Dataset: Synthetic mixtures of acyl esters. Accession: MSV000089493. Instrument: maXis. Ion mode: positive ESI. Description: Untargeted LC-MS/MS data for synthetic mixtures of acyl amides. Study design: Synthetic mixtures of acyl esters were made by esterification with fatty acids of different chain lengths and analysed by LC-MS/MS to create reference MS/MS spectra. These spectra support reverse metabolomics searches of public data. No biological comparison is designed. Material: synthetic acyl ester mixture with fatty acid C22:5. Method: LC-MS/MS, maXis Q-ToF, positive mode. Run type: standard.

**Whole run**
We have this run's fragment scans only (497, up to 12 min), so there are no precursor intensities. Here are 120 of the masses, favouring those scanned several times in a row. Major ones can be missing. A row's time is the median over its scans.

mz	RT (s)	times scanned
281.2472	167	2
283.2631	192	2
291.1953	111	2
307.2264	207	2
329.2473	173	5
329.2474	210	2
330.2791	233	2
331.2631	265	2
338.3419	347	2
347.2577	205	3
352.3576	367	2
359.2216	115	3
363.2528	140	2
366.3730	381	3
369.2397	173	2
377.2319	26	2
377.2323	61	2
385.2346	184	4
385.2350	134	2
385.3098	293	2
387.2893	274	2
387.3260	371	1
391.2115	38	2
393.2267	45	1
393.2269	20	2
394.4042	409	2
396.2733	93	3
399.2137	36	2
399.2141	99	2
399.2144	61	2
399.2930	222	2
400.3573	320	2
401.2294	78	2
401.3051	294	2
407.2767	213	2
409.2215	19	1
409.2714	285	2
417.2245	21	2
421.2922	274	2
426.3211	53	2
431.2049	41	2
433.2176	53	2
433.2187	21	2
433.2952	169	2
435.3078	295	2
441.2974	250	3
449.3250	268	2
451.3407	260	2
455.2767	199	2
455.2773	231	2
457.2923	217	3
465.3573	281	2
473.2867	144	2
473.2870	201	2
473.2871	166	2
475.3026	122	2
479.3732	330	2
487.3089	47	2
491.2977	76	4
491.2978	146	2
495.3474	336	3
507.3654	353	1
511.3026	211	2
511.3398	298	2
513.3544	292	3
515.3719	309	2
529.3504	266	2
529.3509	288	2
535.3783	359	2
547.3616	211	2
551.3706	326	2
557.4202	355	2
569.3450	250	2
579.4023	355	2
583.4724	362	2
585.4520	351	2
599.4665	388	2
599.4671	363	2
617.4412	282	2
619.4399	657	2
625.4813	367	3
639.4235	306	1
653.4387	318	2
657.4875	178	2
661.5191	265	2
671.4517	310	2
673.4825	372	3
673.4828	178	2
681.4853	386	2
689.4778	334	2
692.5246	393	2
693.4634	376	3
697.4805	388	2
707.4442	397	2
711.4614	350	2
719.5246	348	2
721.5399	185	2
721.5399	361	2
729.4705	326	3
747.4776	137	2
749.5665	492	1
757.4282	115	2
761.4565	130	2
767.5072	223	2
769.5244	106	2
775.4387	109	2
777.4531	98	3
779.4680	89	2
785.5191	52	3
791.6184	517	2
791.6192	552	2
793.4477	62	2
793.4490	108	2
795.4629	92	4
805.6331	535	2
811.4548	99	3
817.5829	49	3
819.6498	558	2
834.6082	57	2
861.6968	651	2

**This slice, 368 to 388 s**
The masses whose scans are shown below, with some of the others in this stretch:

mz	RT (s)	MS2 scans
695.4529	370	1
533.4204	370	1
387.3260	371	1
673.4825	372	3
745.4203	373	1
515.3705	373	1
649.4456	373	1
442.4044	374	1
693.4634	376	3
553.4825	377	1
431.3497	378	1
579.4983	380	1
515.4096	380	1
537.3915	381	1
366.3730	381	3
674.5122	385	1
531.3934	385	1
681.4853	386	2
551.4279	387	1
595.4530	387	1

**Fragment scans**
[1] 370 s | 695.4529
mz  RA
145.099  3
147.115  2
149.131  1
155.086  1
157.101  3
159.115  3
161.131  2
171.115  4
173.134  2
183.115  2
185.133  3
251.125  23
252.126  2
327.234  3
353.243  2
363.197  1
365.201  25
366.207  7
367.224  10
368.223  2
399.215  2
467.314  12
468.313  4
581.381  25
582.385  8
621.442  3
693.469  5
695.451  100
Unassigned.

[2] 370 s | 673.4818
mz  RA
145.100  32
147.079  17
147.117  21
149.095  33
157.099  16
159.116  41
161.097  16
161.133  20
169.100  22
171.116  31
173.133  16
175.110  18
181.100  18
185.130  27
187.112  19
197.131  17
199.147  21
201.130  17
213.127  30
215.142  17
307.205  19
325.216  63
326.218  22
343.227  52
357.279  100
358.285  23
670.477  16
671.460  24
No annotation.

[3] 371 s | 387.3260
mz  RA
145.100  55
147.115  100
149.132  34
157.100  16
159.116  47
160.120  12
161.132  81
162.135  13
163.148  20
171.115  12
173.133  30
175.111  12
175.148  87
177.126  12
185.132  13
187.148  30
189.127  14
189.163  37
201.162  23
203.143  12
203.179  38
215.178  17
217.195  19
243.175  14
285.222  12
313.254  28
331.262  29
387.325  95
Best ion formula, uncertain: C26H43O2+.
Assigned peaks: 149.132 = C11H17+; 163.148 = C12H19+; 175.111 = C12H15O+; 175.148 = C13H19+; 177.126 = C12H17O+; 187.148 = C14H19+; 189.127 = C13H17O+ (C13H26O lost); 189.163 = C14H21+ (C12H22O2 lost); 201.162 = C15H21+ (C11H22O2 lost); 203.143 = C14H19O+ (C12H24O lost); 203.179 = C15H23+ (C11H20O2 lost); 215.178 = C16H23+ (C10H20O2 lost); 217.195 = C16H25+ (C10H18O2 lost); 331.262 = C22H35O2+ (C4H8 lost); 387.325 = C26H43O2+ (precursor)

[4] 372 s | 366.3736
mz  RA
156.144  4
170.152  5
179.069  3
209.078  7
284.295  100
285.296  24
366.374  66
The ion is C24H48NO+.
Assigned peaks: 284.295 = C18H38NO+ (C6H10 lost); 366.374 = C24H48NO+ (precursor)
Chance of each structure for C24H47NO [M+H]+: N-cyclohexyloctadecanamide, CCCCCCCCCCCCCCCCCC(=O)NC1CCCCC1, p=0.20; N-cyclohexyl-7-ethyl-2-pentylundecanamide, CCCCCC(CCCCC(CC)CCCC)C(=O)NC1CCCCC1, p=0.05; none of these, p=0.75

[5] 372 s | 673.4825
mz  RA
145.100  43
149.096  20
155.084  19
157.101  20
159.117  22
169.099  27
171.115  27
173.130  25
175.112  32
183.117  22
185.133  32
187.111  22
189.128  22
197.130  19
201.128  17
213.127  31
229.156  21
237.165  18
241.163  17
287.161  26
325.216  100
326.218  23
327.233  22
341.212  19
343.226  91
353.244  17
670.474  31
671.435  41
By mass alone: 155.084 C12H11+, 149.096 C10H13O+.

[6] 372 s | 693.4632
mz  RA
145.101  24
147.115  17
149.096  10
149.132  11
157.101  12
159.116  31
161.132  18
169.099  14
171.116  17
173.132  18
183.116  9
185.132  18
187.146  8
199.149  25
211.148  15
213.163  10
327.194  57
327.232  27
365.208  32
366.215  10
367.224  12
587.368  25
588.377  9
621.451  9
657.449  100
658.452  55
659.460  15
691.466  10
By mass alone: 149.132 C11H17+.

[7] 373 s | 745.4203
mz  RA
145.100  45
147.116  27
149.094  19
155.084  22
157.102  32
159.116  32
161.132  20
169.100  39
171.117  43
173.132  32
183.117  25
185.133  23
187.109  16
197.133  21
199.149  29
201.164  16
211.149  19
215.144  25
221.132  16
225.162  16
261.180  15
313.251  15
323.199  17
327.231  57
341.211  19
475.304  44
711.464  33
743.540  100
By mass alone: 155.084 C12H11+.

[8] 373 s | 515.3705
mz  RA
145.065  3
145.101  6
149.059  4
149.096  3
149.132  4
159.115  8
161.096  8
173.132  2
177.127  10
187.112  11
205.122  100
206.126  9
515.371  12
Best ion formula, uncertain: C30H52NaO5+. Another ion of the same compound would help confirm this.
Assigned peaks: 161.096 = C11H13O+; 177.127 = C12H17O+; 205.122 = C13H17O2+; 515.371 = C30H52NaO5+ (precursor)

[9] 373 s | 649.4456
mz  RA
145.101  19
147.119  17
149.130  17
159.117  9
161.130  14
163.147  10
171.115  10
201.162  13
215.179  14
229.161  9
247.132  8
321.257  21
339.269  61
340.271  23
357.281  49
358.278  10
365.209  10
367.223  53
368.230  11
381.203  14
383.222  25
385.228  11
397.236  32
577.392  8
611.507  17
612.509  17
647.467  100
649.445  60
Unknown.

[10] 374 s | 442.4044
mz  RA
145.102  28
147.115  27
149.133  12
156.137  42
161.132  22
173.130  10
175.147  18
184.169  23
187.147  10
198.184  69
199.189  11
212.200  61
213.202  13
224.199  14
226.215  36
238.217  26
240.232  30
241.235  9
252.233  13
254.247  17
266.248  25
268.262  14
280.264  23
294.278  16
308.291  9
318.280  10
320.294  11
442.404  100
Best ion formula, uncertain: C30H52NO+.
Assigned peaks: 149.133 = C11H17+; 156.137 = C9H18NO+; 175.147 = C13H19+; 184.169 = C11H22NO+; 187.147 = C14H19+; 198.184 = C12H24NO+; 212.200 = C13H26NO+; 224.199 = C14H26NO+; 226.215 = C14H28NO+; 240.232 = C15H30NO+; 254.247 = C16H32NO+ (C14H20 lost); 268.262 = C17H34NO+ (C13H18 lost); 280.264 = C18H34NO+ (C12H18 lost); 294.278 = C19H36NO+ (C11H16 lost); 320.294 = C21H38NO+ (C9H14 lost); 442.404 = C30H52NO+ (precursor)
Chance of each structure for C30H51NO [M+H]+: C=C(C)C1CCC2(CO)CCC3(C)C(CCC4C5(C)CCCNC(C)(C)C5CCC43C)C12, p=0.10; C=C(C)C1CCC2(CO)CCC3(C)C(CCC4C5(C)CCC(N)C(C)(C)C5CCC43C)C12, p=0.06; CC1CCC2(CO)CCC3(C)C(=CCC4C5(C)CCCNC(C)(C)C5CCC43C)C2C1C, p=0.04; C=C(C)C1CCC2(C)C(CCC3C4C5OCC4(CCC5(C)C)CCC32C)C1(C)CCCN, p=0.04; CC(CO)C1CCC=C2CCC3(C)C(CCC4C5(C)CCCNC(C)(C)C5CCC43C)C21, p=0.04; none of these, p=0.72

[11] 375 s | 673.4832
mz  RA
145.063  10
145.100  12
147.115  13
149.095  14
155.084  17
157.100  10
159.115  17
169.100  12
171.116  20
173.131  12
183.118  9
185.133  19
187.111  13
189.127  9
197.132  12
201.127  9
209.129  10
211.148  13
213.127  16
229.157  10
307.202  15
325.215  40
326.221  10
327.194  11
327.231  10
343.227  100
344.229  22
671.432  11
By mass alone: 155.084 C12H11+.

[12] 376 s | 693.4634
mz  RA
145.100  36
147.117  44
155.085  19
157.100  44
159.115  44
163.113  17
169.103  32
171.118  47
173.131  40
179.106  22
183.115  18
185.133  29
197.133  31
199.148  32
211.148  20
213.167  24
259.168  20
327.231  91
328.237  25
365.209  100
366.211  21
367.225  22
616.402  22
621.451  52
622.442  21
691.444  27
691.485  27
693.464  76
By mass alone: 155.085 C12H11+.

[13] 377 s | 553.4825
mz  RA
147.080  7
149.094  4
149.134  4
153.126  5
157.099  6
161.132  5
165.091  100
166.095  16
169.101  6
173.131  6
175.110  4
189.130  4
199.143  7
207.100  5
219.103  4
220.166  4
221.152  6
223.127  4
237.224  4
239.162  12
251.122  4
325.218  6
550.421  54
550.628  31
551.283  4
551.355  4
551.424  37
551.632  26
Best ion formula, uncertain: C34H65O5+. A better scan would help confirm this. Some main peaks are unassigned, so the spectrum may be mixed.

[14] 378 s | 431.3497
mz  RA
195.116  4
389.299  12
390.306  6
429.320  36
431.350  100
The ion is C26H48NaO3+. Another ion of the same compound would help confirm this.

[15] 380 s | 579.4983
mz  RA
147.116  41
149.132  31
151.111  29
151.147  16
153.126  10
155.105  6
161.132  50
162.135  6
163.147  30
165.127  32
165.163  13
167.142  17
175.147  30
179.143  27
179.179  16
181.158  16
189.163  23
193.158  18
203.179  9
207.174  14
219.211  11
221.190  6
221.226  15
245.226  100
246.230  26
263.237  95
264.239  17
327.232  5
[M+H]+ of C36H66O5; a weak lead is CCCCCCC(O)CC=CCCCCCCCC(=O)OC(CC=CCCCCCCCC(=O)O)CCCCCC or something close to it. Class: Fatty Acyls.
Assigned peaks: 149.132 = C11H17+; 151.111 = C10H15O+; 151.147 = C11H19+; 153.126 = C10H17O+; 155.105 = C9H15O2+; 163.147 = C12H19+; 165.127 = C11H17O+; 165.163 = C12H21+; 167.142 = C11H19O+; 175.147 = C13H19+; 179.143 = C12H19O+; 179.179 = C13H23+; 181.158 = C12H21O+; 189.163 = C14H21+; 193.158 = C13H21O+; 203.179 = C15H23+; 207.174 = C14H23O+; 219.211 = C16H27+; 221.190 = C15H25O+; 221.226 = C16H29+; 245.226 = C18H29+; 263.237 = C18H31O+
Chance of each structure for C36H66O5 [M+H]+: CCCCCCC(O)CC=CCCCCCCCC(=O)OC(CC=CCCCCCCCC(=O)O)CCCCCC, p=0.10; CCCCCCC(CC=CCCCCCCCC(=O)O)OC(CC=CCCCCCCCC(=O)O)CCCCCC, p=0.07; CCCCCC=CCC(CCCCCCCCC(=O)O)OC(CC=CCCCCC)CCCCCCCCC(=O)O, p=0.05; 10-[(Z)-10-hydroxyoctadec-12-enoyl]oxyoctadec-12-enoic acid, CCCCCC=CCC(O)CCCCCCCCC(=O)OC(CC=CCCCCC)CCCCCCCCC(=O)O, p=0.04; CCCCCC=CCCC(CCCCCCCC(=O)O)OC(CCC=CCCCCC)CCCCCCCC(=O)O, p=0.03; none of these, p=0.71

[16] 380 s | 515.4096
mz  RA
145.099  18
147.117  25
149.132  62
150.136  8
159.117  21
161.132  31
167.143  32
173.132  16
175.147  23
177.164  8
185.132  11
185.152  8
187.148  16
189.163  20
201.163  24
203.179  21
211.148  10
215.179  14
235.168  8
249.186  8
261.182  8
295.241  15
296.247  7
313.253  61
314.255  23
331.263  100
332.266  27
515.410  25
[M+H]+ of *OC(CCCCCCCC)CC(=O)O with * = one 22:5 acyl chain, C33H54O4; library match, given at the level the spectrum supports.
Assigned peaks: 149.132 = C11H17+; 167.143 = C11H19O+; 175.147 = C13H19+; 177.164 = C13H21+; 185.152 = C11H21O2+; 187.148 = C14H19+; 189.163 = C14H21+; 201.163 = C15H21+; 203.179 = C15H23+; 211.148 = C16H19+; 215.179 = C16H23+; 235.168 = C15H23O2+; 295.241 = C22H31+; 313.253 = C22H33O+; 331.263 = C22H35O2+ (C11H20O2 lost); 515.410 = C33H55O4+ (precursor)

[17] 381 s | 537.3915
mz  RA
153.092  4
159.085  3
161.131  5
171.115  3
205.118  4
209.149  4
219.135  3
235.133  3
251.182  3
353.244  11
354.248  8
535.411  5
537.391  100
Elutes with scan 16, and together they fit one molecule, C33H54O4, as [M+H]+ there and [M+Na]+ here. So this ion is probably C33H54NaO4+.

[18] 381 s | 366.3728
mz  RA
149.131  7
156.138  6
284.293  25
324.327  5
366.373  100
The ion is C24H48NO+.
Assigned peaks: 149.131 = C11H17+; 156.138 = C9H18NO+; 284.293 = C18H38NO+ (C6H10 lost); 366.373 = C24H48NO+ (precursor)
Chance of each structure for C24H47NO [M+H]+: N-cyclohexyloctadecanamide, CCCCCCCCCCCCCCCCCC(=O)NC1CCCCC1, p=0.10; none of these, p=0.90

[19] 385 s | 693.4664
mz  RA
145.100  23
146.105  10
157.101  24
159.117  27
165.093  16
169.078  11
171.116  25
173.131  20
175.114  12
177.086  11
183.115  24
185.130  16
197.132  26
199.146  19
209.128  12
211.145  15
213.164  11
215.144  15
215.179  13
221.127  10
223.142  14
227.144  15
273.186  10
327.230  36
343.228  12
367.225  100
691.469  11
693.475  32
Unassigned.

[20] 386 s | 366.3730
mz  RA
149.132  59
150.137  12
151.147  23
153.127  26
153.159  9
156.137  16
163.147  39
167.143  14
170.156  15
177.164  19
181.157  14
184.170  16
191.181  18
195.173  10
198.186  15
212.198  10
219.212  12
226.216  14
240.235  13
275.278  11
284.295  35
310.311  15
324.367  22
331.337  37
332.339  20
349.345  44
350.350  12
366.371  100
The ion is C24H48NO+. A better scan would help confirm this.

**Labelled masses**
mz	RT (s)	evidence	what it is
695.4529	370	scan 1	unlabelled
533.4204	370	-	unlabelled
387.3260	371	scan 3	tentatively C26H43O2+
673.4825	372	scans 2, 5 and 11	unlabelled
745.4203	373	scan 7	unlabelled
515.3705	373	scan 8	tentatively C30H52NaO5+
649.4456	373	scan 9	unlabelled
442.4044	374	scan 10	tentatively C30H52NO+
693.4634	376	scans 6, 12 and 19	unlabelled
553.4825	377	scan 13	tentatively C34H65O5+ (the spectrum may be mixed)
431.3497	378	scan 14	probably C26H48NaO3+
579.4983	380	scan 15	tentatively CCCCCCC(O)CC=CCCCCCCCC(=O)OC(CC=CCCCCCCCC(=O)O)CCCCCC or an isomer, C36H66O5 [M+H]+
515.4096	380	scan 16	probably C33H54O4 [M+H]+
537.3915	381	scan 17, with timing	probably [M+Na]+ of the molecule that gives 515.4096 (C33H54O4)
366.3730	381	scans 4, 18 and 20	C24H48NO+
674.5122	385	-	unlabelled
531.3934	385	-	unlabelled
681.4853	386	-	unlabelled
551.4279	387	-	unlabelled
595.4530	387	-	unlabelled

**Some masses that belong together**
- At 380 s, 2 masses probably come from one molecule, C33H54O4: 515.4096 [M+H]+ and 537.3915 [M+Na]+.